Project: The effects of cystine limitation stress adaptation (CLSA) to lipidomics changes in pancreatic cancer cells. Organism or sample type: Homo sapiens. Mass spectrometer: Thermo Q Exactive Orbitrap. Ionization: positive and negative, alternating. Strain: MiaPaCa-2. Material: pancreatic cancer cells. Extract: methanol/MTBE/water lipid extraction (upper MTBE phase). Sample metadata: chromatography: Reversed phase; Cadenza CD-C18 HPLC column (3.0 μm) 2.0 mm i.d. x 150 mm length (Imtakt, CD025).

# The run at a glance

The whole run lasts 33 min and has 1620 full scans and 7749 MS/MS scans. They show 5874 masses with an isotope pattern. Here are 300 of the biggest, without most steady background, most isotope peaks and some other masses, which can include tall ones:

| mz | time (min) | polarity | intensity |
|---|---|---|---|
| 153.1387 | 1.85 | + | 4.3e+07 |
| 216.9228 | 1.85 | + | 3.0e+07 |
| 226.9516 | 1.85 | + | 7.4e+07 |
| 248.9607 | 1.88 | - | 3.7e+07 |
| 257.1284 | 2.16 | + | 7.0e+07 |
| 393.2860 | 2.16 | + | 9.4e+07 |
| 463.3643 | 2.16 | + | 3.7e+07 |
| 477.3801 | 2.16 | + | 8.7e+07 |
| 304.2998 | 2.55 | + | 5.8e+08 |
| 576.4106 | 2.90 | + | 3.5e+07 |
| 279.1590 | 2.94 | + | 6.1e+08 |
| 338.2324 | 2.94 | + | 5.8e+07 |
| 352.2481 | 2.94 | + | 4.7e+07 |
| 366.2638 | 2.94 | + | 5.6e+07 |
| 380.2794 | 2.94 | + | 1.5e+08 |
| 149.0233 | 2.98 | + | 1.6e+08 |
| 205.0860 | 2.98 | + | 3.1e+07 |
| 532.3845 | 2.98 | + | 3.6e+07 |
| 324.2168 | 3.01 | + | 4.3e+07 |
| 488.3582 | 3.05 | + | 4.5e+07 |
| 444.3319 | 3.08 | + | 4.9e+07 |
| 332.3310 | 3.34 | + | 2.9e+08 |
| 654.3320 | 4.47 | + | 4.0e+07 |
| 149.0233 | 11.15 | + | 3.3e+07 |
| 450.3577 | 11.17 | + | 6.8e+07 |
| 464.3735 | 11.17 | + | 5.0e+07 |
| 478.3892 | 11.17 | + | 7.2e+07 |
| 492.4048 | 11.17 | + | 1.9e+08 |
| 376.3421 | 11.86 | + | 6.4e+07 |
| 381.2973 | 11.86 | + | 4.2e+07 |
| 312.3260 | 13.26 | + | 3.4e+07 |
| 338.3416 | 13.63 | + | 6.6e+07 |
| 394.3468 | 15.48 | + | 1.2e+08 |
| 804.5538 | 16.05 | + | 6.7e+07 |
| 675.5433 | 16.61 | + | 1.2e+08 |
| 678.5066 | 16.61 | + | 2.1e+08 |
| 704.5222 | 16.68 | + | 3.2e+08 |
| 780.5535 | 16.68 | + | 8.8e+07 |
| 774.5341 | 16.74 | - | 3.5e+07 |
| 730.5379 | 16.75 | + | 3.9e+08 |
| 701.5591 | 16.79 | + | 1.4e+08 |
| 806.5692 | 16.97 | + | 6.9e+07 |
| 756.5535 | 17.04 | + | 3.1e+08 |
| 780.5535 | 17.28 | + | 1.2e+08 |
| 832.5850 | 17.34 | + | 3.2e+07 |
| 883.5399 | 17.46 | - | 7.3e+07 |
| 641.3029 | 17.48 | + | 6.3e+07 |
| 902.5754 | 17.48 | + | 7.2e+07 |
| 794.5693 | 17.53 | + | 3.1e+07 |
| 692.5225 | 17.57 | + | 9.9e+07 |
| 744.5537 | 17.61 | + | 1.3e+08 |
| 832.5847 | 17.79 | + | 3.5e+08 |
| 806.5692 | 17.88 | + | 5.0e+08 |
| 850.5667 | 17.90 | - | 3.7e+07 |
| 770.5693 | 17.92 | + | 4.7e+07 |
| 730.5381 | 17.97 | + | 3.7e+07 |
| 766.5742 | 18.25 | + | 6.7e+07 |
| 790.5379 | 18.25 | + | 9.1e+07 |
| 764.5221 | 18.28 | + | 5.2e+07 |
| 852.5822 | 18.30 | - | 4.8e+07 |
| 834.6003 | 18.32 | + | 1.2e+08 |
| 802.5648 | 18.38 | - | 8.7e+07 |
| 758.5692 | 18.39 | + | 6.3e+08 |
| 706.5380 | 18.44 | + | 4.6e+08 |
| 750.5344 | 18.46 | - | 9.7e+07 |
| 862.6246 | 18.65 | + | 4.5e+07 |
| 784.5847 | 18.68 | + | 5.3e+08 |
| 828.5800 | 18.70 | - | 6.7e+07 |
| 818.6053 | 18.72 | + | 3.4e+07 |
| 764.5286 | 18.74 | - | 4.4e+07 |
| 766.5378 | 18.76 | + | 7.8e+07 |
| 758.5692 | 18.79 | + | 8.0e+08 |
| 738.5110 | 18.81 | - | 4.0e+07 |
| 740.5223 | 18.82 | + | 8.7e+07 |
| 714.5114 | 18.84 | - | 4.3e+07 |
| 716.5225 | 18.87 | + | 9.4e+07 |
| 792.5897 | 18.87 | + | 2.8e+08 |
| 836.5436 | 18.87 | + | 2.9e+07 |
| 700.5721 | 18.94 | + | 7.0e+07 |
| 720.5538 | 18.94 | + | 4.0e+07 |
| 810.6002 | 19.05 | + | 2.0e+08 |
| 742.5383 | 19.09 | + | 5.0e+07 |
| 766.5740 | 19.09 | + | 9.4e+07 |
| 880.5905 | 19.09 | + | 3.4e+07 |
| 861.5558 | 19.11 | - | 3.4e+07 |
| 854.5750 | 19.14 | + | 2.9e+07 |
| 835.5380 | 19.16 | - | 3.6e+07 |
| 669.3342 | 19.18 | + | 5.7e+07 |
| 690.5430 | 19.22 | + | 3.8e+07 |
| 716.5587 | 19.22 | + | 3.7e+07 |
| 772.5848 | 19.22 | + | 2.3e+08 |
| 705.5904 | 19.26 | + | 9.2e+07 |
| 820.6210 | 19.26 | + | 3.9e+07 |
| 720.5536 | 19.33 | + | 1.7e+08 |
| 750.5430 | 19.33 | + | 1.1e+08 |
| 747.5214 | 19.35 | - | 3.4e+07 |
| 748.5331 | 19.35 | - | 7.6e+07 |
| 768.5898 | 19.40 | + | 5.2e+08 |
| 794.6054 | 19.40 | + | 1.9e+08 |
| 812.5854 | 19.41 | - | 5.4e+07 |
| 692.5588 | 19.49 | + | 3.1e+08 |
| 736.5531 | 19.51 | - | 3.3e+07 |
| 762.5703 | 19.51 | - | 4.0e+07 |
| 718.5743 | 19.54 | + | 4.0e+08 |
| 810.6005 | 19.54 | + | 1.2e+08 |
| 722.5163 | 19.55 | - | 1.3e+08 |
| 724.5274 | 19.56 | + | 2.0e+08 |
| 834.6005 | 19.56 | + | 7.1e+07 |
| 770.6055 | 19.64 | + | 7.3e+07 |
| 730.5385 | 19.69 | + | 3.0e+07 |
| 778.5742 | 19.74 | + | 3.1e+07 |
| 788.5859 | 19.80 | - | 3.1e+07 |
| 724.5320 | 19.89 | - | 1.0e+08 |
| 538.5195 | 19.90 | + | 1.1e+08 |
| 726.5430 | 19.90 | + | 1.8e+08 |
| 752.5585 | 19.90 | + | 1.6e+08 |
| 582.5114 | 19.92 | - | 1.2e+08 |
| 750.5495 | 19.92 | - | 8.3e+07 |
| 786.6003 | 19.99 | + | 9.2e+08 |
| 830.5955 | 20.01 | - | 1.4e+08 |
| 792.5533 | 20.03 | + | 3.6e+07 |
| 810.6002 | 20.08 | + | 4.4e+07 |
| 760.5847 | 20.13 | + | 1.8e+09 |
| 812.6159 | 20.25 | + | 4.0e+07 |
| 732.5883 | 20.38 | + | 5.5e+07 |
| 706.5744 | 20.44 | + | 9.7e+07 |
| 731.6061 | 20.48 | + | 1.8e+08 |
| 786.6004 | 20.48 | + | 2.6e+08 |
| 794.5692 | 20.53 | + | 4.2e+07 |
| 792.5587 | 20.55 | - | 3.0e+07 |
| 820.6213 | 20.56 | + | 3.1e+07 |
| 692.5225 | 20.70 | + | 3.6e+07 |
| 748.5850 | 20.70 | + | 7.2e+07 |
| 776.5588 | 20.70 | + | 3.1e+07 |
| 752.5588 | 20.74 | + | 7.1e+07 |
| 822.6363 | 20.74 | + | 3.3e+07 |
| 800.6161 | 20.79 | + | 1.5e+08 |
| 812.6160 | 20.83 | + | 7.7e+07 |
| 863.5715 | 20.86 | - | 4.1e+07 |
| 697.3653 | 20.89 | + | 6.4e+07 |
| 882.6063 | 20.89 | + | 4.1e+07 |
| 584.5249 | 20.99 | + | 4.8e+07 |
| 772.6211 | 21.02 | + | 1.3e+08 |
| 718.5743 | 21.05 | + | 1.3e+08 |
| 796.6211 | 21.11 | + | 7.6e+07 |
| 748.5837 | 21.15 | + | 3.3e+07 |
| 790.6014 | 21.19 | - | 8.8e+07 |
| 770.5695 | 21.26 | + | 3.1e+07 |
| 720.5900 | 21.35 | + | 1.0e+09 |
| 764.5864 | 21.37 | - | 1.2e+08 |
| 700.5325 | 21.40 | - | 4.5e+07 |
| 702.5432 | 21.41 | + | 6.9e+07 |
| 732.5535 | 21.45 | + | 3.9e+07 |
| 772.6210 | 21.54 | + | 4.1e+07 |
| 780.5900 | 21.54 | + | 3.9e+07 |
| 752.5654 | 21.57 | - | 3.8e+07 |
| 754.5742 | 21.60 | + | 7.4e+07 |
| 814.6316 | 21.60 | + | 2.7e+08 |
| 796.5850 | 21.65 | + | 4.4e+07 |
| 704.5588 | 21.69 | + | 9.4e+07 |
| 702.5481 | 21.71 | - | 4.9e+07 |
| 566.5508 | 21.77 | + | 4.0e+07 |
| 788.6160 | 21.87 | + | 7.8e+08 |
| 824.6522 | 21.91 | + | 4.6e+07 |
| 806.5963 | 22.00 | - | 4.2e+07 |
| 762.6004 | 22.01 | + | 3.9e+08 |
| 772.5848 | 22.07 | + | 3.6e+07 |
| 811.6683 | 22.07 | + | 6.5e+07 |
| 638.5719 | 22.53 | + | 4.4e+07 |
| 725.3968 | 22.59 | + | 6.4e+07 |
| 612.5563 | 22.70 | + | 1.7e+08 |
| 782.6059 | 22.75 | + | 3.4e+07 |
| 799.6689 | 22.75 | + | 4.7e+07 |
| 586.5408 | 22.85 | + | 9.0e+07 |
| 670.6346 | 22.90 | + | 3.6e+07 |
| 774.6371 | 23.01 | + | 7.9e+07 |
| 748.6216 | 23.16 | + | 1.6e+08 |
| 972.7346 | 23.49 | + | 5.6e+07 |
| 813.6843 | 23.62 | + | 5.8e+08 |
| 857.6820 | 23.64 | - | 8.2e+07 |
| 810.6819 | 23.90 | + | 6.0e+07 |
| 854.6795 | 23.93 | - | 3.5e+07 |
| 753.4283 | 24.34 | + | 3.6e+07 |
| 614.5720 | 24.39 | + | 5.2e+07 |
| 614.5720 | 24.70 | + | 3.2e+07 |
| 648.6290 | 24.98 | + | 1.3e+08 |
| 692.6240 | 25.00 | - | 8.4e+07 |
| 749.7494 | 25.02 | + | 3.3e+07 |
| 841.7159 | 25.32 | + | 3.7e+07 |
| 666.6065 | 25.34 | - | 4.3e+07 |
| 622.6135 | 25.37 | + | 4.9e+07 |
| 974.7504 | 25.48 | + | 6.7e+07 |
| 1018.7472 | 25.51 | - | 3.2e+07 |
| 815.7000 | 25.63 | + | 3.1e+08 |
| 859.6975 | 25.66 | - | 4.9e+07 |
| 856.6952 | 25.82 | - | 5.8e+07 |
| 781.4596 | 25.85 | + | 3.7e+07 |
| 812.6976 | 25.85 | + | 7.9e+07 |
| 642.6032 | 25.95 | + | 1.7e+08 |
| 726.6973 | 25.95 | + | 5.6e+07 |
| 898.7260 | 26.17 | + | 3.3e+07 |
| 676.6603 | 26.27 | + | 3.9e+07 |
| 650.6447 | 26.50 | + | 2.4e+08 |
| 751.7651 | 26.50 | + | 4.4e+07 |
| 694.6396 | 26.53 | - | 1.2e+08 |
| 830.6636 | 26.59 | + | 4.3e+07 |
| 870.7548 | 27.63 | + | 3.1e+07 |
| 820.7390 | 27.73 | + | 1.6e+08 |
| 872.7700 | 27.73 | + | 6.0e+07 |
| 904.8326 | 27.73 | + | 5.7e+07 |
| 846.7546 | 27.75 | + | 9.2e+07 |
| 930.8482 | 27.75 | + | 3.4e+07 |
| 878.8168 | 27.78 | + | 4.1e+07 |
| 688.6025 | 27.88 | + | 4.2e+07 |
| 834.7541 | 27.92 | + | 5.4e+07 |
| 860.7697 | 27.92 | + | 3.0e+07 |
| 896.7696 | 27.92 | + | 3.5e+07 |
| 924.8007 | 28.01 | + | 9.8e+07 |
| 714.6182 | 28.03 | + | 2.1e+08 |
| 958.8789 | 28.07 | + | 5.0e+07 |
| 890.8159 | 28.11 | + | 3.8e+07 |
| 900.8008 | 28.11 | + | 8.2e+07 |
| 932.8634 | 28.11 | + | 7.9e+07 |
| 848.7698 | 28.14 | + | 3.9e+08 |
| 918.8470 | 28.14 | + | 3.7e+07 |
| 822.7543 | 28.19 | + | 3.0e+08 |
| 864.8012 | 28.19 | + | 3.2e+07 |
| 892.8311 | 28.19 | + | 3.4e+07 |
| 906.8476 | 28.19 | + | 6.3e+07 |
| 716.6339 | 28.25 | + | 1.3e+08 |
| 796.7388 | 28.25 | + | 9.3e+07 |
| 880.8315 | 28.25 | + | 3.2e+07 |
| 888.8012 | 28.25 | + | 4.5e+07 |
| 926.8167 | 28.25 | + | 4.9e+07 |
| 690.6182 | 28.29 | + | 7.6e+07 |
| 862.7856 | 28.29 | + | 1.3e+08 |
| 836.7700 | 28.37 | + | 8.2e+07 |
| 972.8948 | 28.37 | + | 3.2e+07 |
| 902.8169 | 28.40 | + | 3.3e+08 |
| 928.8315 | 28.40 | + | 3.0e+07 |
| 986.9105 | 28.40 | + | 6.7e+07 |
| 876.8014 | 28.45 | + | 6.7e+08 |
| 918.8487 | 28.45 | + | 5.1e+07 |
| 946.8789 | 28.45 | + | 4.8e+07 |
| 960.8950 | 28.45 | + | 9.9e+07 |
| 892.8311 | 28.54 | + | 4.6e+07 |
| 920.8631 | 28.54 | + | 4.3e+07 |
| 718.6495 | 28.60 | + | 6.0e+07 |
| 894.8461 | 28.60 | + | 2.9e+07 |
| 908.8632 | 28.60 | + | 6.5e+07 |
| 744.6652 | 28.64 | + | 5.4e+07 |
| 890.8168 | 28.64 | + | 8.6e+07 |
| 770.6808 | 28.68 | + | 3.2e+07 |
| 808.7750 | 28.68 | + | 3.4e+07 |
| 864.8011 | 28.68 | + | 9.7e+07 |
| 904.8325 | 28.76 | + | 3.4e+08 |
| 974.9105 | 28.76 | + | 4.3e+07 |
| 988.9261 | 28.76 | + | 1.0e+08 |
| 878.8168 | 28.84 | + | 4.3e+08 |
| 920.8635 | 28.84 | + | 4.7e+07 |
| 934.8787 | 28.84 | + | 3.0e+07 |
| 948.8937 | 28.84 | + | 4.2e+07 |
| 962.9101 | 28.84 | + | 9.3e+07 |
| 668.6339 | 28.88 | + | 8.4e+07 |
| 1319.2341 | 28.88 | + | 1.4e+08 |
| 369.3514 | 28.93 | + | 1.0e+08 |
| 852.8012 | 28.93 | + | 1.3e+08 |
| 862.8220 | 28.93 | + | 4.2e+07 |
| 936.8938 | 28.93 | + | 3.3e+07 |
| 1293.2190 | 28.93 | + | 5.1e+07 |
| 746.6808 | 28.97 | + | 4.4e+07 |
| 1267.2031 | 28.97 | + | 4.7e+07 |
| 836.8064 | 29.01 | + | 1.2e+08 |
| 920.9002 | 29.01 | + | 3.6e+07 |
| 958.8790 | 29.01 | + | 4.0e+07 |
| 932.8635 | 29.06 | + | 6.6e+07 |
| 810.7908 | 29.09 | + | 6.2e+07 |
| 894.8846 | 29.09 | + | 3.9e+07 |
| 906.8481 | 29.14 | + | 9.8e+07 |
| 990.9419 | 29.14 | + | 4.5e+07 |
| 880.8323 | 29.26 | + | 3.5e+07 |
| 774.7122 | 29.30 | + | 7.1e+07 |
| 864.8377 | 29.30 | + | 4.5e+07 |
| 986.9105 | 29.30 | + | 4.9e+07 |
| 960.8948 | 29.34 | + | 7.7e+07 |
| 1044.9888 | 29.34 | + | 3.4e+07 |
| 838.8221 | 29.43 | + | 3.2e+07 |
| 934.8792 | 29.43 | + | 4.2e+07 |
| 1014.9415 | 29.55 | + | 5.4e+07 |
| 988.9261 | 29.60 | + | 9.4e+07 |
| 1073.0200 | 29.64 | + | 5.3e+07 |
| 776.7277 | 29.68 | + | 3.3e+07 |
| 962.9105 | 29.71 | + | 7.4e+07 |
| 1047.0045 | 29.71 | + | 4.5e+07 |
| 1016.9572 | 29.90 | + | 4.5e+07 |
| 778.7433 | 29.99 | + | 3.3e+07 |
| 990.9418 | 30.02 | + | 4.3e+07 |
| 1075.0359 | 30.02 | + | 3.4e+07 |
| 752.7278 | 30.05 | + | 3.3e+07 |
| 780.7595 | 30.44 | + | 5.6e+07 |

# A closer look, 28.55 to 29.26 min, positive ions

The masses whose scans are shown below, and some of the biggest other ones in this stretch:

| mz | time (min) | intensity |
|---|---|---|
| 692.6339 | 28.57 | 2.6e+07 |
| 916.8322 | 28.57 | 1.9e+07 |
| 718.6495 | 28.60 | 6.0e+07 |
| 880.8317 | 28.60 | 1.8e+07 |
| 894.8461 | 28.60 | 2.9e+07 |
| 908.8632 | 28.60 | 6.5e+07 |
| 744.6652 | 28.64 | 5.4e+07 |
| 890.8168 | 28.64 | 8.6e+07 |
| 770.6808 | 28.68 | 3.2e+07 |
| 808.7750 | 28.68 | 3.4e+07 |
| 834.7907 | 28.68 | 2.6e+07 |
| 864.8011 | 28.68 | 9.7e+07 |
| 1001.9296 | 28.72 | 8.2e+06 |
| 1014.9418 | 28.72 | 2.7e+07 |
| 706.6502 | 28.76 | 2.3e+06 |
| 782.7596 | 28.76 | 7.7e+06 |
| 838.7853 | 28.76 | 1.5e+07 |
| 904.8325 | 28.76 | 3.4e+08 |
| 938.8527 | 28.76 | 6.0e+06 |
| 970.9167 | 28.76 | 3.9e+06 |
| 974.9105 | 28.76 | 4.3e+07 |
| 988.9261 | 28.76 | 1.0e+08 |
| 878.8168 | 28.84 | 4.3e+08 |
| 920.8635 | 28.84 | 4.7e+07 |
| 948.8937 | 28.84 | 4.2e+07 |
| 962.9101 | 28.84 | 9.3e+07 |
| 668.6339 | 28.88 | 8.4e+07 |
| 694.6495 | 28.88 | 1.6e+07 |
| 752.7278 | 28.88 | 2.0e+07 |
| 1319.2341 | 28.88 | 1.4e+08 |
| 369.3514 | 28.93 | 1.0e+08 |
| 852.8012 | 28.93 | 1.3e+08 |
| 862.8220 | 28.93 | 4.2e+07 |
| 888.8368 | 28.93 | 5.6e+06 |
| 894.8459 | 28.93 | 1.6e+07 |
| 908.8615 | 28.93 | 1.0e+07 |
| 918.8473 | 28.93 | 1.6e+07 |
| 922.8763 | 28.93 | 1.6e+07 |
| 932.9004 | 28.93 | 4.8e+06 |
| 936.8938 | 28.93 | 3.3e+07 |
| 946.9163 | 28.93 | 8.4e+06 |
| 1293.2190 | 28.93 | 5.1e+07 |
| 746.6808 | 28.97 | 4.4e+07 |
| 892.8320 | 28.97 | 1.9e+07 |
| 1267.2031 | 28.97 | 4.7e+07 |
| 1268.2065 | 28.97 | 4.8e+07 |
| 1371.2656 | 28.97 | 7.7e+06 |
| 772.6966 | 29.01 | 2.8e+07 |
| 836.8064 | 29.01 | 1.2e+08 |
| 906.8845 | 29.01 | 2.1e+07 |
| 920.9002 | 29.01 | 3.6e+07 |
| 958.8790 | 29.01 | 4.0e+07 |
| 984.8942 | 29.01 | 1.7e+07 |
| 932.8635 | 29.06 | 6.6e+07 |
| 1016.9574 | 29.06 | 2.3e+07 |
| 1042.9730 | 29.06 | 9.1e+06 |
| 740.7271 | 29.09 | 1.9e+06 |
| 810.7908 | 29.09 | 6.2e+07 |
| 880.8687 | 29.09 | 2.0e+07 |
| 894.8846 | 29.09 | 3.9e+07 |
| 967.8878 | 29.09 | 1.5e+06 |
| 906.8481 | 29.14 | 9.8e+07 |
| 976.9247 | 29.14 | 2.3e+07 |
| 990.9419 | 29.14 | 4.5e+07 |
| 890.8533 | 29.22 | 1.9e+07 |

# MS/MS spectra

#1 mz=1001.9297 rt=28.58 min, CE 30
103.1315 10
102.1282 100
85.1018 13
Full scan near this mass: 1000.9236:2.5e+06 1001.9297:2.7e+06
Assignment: Tentative composition C64H122NO6+. What was isolated is the M+1 isotope of that ion. Estimated probability 0.80.

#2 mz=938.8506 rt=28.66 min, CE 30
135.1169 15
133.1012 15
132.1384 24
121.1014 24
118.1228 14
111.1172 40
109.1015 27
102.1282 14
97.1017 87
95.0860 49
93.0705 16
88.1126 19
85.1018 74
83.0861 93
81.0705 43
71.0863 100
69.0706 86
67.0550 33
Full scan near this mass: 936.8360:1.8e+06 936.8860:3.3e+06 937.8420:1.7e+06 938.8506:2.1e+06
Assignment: Tentative composition C61H112NO5+. Another ion of the same compound would help confirm this. Estimated probability 0.84.
Assigned peaks: 135.1169: C10H15+; 133.1012: C10H13+; 132.1384: C7H18NO+; 121.1014: C9H13+; 118.1228: C6H16NO+; 111.1172: C8H15+; 109.1015: C8H13+; 102.1282: C6H16N+; 97.1017: C7H13+; 95.0860: C7H11+; 93.0705: C7H9+; 88.1126: C5H14N+; 85.1018: C6H13+; 83.0861: C6H11+; 81.0705: C6H9+; 71.0863: C5H11+; 69.0706: C5H9+; 67.0550: C5H7+

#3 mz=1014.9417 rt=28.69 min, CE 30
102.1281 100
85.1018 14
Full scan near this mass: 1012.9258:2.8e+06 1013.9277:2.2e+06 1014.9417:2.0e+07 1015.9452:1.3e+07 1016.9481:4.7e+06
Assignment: Tentative composition C65H124NO6+. Estimated probability 0.85.
Assigned peaks: 85.1018: C6H13+

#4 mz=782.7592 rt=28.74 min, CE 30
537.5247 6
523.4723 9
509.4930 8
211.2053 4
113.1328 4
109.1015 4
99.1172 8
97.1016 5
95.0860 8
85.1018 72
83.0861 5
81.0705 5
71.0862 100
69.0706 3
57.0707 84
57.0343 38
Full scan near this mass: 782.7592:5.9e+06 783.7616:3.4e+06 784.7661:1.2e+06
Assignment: Likely formula C49H96O5 ([M+NH4]+, ion C49H100NO5+). Estimated probability 0.94.
Assigned peaks: 537.5247: C35H69O3+; 509.4930: C33H65O3+; 211.2053: C14H27O+; 109.1015: C8H13+; 99.1172: C7H15+; 97.1016: C7H13+; 95.0860: C7H11+; 85.1018: C6H13+; 83.0861: C6H11+; 81.0705: C6H9+; 71.0862: C5H11+; 57.0707: C4H9+; 57.0343: C3H5O+

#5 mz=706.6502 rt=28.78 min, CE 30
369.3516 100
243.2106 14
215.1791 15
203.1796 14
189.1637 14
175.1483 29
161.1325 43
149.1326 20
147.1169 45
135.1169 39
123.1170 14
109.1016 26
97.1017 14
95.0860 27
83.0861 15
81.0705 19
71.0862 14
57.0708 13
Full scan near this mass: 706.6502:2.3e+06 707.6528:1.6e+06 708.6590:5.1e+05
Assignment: Level 3: CE 21:3 | C48H80O2 | [M+NH4]+.
Assigned peaks: 369.3516: C27H45+; 243.2106: C18H27+; 215.1791: C16H23+; 203.1796: C15H23+; 189.1637: C14H21+; 175.1483: C13H19+; 161.1325: C12H17+; 149.1326: C11H17+; 147.1169: C11H15+; 135.1169: C10H15+; 123.1170: C9H15+; 109.1016: C8H13+; 97.1017: C7H13+; 95.0860: C7H11+; 83.0861: C6H11+; 81.0705: C6H9+; 71.0862: C5H11+; 57.0708: C4H9+

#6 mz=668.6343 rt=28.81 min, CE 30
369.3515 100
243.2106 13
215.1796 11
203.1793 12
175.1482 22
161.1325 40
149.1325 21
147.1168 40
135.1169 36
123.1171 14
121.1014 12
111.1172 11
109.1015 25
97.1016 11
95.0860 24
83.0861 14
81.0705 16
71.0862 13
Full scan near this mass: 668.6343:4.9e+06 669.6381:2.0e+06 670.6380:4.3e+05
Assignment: [M+NH4]+ of CE 18:1, C45H78O2 (rule-based lipid annotation).
Assigned peaks: 369.3515: C27H45+; 243.2106: C18H27+; 215.1796: C16H23+; 203.1793: C15H23+; 175.1482: C13H19+; 161.1325: C12H17+; 149.1325: C11H17+; 147.1168: C11H15+; 135.1169: C10H15+; 123.1171: C9H15+; 121.1014: C9H13+; 111.1172: C8H15+; 109.1015: C8H13+; 97.1016: C7H13+; 95.0860: C7H11+; 83.0861: C6H11+; 81.0705: C6H9+; 71.0862: C5H11+

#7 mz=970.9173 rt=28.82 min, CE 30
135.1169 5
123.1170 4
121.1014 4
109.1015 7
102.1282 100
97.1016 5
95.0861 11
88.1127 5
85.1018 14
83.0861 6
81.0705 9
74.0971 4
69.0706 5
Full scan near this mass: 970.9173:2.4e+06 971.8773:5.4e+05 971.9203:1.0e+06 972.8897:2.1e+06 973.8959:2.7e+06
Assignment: Tentative composition C63H120NO5+. Another ion of the same compound would help confirm this. Estimated probability 0.69.
Assigned peaks: 135.1169: C10H15+; 121.1014: C9H13+; 109.1015: C8H13+; 102.1282: C6H16N+; 97.1016: C7H13+; 95.0861: C7H11+; 88.1127: C5H14N+; 85.1018: C6H13+; 83.0861: C6H11+; 81.0705: C6H9+; 74.0971: C4H12N+; 69.0706: C5H9+

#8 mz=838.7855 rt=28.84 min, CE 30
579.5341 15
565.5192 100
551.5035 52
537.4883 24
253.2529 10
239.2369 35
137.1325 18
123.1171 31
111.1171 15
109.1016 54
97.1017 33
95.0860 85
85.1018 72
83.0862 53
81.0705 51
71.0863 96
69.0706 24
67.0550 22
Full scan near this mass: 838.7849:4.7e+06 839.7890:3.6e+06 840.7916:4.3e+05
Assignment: Lipid: TG 49:0 (C52H100O6, [M+NH4]+). Only the total of carbons and double bonds is known.
Assigned peaks: 579.5341: C37H71O4+; 565.5192: C36H69O4+; 551.5035: C35H67O4+; 537.4883: C34H65O4+; 253.2529: C17H33O+; 239.2369: C16H31O+; 137.1325: C10H17+; 123.1171: C9H15+; 111.1171: C8H15+; 109.1016: C8H13+; 97.1017: C7H13+; 95.0860: C7H11+; 85.1018: C6H13+; 83.0862: C6H11+; 81.0705: C6H9+; 71.0863: C5H11+; 69.0706: C5H9+; 67.0550: C5H7+

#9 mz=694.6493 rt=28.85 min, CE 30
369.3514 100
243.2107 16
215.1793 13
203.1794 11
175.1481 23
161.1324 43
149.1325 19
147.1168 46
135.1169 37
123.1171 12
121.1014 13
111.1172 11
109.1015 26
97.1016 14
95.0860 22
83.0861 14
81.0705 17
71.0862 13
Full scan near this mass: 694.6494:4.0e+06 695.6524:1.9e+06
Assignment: Lipid: CE 20:2 (C47H80O2, [M+NH4]+).
Assigned peaks: 369.3514: C27H45+; 243.2107: C18H27+; 215.1793: C16H23+; 203.1794: C15H23+; 175.1481: C13H19+; 161.1324: C12H17+; 149.1325: C11H17+; 147.1168: C11H15+; 135.1169: C10H15+; 123.1171: C9H15+; 121.1014: C9H13+; 111.1172: C8H15+; 109.1015: C8H13+; 97.1016: C7H13+; 95.0860: C7H11+; 83.0861: C6H11+; 81.0705: C6H9+; 71.0862: C5H11+

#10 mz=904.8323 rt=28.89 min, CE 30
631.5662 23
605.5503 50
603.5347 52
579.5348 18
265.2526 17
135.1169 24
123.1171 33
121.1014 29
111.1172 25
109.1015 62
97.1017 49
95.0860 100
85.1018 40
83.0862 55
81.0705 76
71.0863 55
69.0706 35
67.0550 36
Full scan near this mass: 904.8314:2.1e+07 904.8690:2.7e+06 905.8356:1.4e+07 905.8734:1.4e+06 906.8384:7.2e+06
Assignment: triacylglycerol; TG 54:2; C57H106O6; [M+NH4]+. Only the total of carbons and double bonds is known.
Assigned peaks: 631.5662: C41H75O4+; 605.5503: C39H73O4+; 603.5347: C39H71O4+; 579.5348: C37H71O4+; 265.2526: C18H33O+; 135.1169: C10H15+; 123.1171: C9H15+; 121.1014: C9H13+; 111.1172: C8H15+; 109.1015: C8H13+; 97.1017: C7H13+; 95.0860: C7H11+; 85.1018: C6H13+; 83.0862: C6H11+; 81.0705: C6H9+; 71.0863: C5H11+; 69.0706: C5H9+; 67.0550: C5H7+

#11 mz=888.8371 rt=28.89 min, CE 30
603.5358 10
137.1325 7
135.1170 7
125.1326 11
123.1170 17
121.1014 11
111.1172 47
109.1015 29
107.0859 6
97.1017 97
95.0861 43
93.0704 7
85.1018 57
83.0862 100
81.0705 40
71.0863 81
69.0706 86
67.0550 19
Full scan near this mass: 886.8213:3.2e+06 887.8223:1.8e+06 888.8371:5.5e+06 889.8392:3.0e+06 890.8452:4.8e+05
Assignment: Tentative composition C57H110NO5+.
Assigned peaks: 603.5358: C39H71O4+; 137.1325: C10H17+; 135.1170: C10H15+; 125.1326: C9H17+; 123.1170: C9H15+; 121.1014: C9H13+; 111.1172: C8H15+; 109.1015: C8H13+; 107.0859: C8H11+; 97.1017: C7H13+; 95.0861: C7H11+; 93.0704: C7H9+; 85.1018: C6H13+; 83.0862: C6H11+; 81.0705: C6H9+; 71.0863: C5H11+; 69.0706: C5H9+; 67.0550: C5H7+

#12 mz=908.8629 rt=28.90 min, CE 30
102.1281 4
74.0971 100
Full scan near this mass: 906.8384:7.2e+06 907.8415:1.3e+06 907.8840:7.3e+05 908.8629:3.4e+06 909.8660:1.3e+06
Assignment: Composition C57H114NO6+; not identified further. Estimated probability 0.96.

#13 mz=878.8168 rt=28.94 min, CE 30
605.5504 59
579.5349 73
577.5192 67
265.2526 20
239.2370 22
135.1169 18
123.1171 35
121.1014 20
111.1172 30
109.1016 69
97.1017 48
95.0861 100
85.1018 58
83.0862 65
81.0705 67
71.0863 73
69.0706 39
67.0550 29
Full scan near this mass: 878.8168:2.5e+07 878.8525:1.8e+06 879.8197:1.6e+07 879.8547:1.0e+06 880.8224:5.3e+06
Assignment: Level 3: TG 52:1 | C55H104O6 | [M+NH4]+. Sum composition; the individual chains are not resolved.
Assigned peaks: 605.5504: C39H73O4+; 579.5349: C37H71O4+; 577.5192: C37H69O4+; 265.2526: C18H33O+; 239.2370: C16H31O+; 135.1169: C10H15+; 123.1171: C9H15+; 121.1014: C9H13+; 111.1172: C8H15+; 109.1016: C8H13+; 97.1017: C7H13+; 95.0861: C7H11+; 85.1018: C6H13+; 83.0862: C6H11+; 81.0705: C6H9+; 71.0863: C5H11+; 69.0706: C5H9+; 67.0550: C5H7+

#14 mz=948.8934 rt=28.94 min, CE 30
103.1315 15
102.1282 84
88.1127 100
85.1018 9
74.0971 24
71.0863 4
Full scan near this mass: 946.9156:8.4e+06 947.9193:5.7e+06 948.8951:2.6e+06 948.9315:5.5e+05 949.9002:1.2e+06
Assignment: Composition C60H118NO6+; not identified further. Estimated probability 0.90.
Assigned peaks: 85.1018: C6H13+

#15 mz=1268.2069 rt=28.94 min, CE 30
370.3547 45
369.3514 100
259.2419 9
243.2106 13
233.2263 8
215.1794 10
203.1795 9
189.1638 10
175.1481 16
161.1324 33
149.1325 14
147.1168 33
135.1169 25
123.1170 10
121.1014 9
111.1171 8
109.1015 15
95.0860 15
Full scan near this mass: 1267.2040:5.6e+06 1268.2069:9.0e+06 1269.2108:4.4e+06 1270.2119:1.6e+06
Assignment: Small ions: 161.1324 C12H17+, 149.1325 C11H17+, 147.1168 C11H15+, 135.1169 C10H15+, 123.1170 C9H15+, 121.1014 C9H13+, 111.1171 C8H15+, 109.1015 C8H13+, 95.0860 C7H11+. No formula scored well. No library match.

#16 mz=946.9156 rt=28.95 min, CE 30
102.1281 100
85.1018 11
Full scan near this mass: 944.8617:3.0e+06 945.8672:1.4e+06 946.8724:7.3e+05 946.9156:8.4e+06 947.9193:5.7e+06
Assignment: Small ions: 102.1281 C6H16N+, 85.1018 C6H13+. No formula scored well. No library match.

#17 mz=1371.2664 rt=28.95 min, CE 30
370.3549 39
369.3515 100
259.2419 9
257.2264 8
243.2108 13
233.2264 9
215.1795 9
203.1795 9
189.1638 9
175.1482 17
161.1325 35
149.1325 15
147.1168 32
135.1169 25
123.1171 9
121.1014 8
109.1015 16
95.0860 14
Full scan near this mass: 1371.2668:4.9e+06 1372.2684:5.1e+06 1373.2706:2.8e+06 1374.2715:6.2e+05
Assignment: Probably CE 20:2, C47H80O2, as [2M+NH4]+. Another ion of the same compound would help confirm this. Estimated probability 0.82.
Assigned peaks: 369.3515: C27H45+; 259.2419: C19H31+; 257.2264: C19H29+; 243.2108: C18H27+; 233.2264: C17H29+; 215.1795: C16H23+; 203.1795: C15H23+; 189.1638: C14H21+; 175.1482: C13H19+; 161.1325: C12H17+; 149.1325: C11H17+; 147.1168: C11H15+; 135.1169: C10H15+; 123.1171: C9H15+; 121.1014: C9H13+; 109.1015: C8H13+; 95.0860: C7H11+

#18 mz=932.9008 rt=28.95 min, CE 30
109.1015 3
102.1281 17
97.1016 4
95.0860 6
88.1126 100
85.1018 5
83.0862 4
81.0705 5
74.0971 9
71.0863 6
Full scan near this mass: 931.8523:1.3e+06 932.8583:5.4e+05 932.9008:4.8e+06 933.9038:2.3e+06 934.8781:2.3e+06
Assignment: Small ions: 102.1281 C6H16N+, 95.0860 C7H11+, 88.1126 C5H14N+, 74.0971 C4H12N+, 71.0863 C5H11+. No formula scored well. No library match.

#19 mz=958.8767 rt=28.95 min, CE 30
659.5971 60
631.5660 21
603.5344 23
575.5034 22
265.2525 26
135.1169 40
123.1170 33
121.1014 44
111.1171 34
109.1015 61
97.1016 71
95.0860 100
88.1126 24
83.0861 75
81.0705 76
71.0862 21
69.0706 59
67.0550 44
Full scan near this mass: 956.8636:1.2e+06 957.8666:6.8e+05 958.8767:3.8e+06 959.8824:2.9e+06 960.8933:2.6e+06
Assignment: Composition C61H116NO6+; not identified further. Estimated probability 1.00. Class: Glycerolipids.
Assigned peaks: 659.5971: C43H79O4+; 631.5660: C41H75O4+; 603.5344: C39H71O4+; 575.5034: C37H67O4+; 265.2525: C18H33O+; 135.1169: C10H15+; 123.1170: C9H15+; 121.1014: C9H13+; 111.1171: C8H15+; 109.1015: C8H13+; 97.1016: C7H13+; 95.0860: C7H11+; 83.0861: C6H11+; 81.0705: C6H9+; 71.0862: C5H11+; 69.0706: C5H9+; 67.0550: C5H7+

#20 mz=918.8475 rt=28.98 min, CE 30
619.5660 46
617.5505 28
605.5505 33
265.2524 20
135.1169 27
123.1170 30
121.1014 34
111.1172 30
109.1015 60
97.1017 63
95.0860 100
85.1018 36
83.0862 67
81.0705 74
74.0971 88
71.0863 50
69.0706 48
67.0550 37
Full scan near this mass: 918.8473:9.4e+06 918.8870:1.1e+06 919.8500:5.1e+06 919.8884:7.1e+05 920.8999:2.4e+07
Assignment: Composition C58H112NO6+; not identified further. Estimated probability 0.99. Class: Glycerolipids.
Assigned peaks: 619.5660: C40H75O4+; 617.5505: C40H73O4+; 605.5505: C39H73O4+; 265.2524: C18H33O+; 135.1169: C10H15+; 123.1170: C9H15+; 121.1014: C9H13+; 111.1172: C8H15+; 109.1015: C8H13+; 97.1017: C7H13+; 95.0860: C7H11+; 85.1018: C6H13+; 83.0862: C6H11+; 81.0705: C6H9+; 71.0863: C5H11+; 69.0706: C5H9+; 67.0550: C5H7+

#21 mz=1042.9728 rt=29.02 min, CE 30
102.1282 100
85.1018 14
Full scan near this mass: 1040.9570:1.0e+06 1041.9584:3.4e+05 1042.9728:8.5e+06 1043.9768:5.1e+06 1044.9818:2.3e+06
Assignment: Composition C67H128NO6+; not identified further. Estimated probability 0.90.
Assigned peaks: 85.1018: C6H13+

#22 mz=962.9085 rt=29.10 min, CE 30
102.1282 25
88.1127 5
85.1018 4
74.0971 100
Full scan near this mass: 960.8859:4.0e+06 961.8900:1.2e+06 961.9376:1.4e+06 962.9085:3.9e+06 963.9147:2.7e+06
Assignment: Composition C61H120NO6+; not identified further. Estimated probability 0.97.

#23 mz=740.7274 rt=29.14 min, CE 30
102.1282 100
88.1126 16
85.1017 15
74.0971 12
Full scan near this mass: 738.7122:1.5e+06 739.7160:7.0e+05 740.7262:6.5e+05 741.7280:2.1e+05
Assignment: Tentative composition C50H94NO2+. Estimated probability 0.67.
Assigned peaks: 85.1017: C6H13+

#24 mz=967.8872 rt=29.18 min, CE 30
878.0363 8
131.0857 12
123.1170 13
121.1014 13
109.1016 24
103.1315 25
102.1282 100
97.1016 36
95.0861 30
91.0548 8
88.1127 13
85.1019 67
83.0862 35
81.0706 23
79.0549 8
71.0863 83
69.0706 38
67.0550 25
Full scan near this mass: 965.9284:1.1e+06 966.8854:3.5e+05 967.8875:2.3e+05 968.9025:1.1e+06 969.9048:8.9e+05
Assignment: Small ions: 131.0857 C10H11+, 123.1170 C9H15+, 121.1014 C9H13+, 109.1016 C8H13+, 102.1282 C6H16N+, 97.1016 C7H13+, 95.0861 C7H11+, 91.0548 C7H7+, 88.1127 C5H14N+, 85.1019 C6H13+, 83.0862 C6H11+, 81.0706 C6H9+, 79.0549 C6H7+, 71.0863 C5H11+, 69.0706 C5H9+. No formula scored well. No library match.

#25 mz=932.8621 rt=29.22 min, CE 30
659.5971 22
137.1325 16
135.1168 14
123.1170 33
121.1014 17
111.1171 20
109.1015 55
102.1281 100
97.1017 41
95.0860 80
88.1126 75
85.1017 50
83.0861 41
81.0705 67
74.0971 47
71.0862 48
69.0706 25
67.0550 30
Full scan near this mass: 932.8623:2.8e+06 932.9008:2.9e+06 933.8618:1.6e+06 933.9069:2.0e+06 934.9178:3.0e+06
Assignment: Tentative composition C59H114NO6+. Estimated probability 0.74. The spectrum may be mixed.
Assigned peaks: 659.5971: C43H79O4+; 137.1325: C10H17+; 135.1168: C10H15+; 123.1170: C9H15+; 121.1014: C9H13+; 111.1171: C8H15+; 109.1015: C8H13+; 97.1017: C7H13+; 95.0860: C7H11+; 85.1017: C6H13+; 83.0861: C6H11+; 81.0705: C6H9+; 71.0862: C5H11+; 69.0706: C5H9+; 67.0550: C5H7+

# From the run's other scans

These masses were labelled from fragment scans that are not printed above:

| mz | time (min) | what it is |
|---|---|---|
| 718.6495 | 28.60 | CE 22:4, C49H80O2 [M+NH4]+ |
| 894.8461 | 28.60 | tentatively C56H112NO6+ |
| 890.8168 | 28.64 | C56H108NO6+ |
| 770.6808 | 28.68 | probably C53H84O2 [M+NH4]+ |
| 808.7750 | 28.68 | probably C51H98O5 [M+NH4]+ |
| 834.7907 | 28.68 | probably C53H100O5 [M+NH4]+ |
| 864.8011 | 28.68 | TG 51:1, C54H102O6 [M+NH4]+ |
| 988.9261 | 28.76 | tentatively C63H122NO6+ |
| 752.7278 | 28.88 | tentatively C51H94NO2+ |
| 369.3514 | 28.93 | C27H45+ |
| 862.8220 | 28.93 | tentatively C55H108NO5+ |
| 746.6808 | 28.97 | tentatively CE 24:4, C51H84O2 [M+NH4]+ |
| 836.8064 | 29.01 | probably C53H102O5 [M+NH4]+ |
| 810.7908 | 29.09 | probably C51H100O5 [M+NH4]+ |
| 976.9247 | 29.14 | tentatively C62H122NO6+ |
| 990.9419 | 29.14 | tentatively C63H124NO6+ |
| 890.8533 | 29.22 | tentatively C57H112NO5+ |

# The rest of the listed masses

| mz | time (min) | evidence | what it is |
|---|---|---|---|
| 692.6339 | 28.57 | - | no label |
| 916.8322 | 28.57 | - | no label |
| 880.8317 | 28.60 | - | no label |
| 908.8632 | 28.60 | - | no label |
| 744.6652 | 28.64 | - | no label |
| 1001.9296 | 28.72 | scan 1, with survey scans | probably an isotope peak of 1000.9257 |
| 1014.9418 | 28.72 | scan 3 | tentatively C65H124NO6+ |
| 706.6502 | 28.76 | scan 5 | CE 21:3, C48H80O2 [M+NH4]+ |
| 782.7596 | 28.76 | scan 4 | probably C49H96O5 [M+NH4]+ |
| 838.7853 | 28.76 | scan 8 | TG 49:0, C52H100O6 [M+NH4]+ |
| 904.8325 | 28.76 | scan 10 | TG 54:2, C57H106O6 [M+NH4]+ |
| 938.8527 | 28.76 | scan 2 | tentatively C61H112NO5+ |
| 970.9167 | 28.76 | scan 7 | tentatively C63H120NO5+ |
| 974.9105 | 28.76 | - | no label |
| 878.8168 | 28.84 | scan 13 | TG 52:1, C55H104O6 [M+NH4]+ |
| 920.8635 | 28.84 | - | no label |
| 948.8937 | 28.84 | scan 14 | C60H118NO6+ |
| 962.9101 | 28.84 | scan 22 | C61H120NO6+ |
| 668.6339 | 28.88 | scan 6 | CE 18:1, C45H78O2 [M+NH4]+ |
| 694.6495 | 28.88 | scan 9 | CE 20:2, C47H80O2 [M+NH4]+ |
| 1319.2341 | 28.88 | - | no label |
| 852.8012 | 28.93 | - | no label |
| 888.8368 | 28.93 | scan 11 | tentatively C57H110NO5+ |
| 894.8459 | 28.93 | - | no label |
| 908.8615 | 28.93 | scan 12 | C57H114NO6+ |
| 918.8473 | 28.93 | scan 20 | C58H112NO6+ |
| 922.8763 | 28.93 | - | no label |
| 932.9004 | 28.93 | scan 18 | no label |
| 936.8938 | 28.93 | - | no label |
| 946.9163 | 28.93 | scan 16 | no label |
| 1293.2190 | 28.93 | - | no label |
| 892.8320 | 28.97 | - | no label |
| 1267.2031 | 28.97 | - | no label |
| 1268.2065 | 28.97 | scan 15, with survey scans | probably an isotope peak of 1267.2031 |
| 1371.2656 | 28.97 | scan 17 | likely CE 20:2, C47H80O2 [2M+NH4]+ |
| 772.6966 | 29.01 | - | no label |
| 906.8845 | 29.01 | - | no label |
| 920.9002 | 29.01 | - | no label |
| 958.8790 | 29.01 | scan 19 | C61H116NO6+ |
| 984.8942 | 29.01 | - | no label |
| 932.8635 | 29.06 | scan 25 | tentatively C59H114NO6+ (the spectrum may be mixed) |
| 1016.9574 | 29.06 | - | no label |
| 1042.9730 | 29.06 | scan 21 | C67H128NO6+ |
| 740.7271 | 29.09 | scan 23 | tentatively C50H94NO2+ |
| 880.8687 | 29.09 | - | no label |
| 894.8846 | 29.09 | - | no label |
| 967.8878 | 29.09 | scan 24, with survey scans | probably an isotope peak of 966.8842 |
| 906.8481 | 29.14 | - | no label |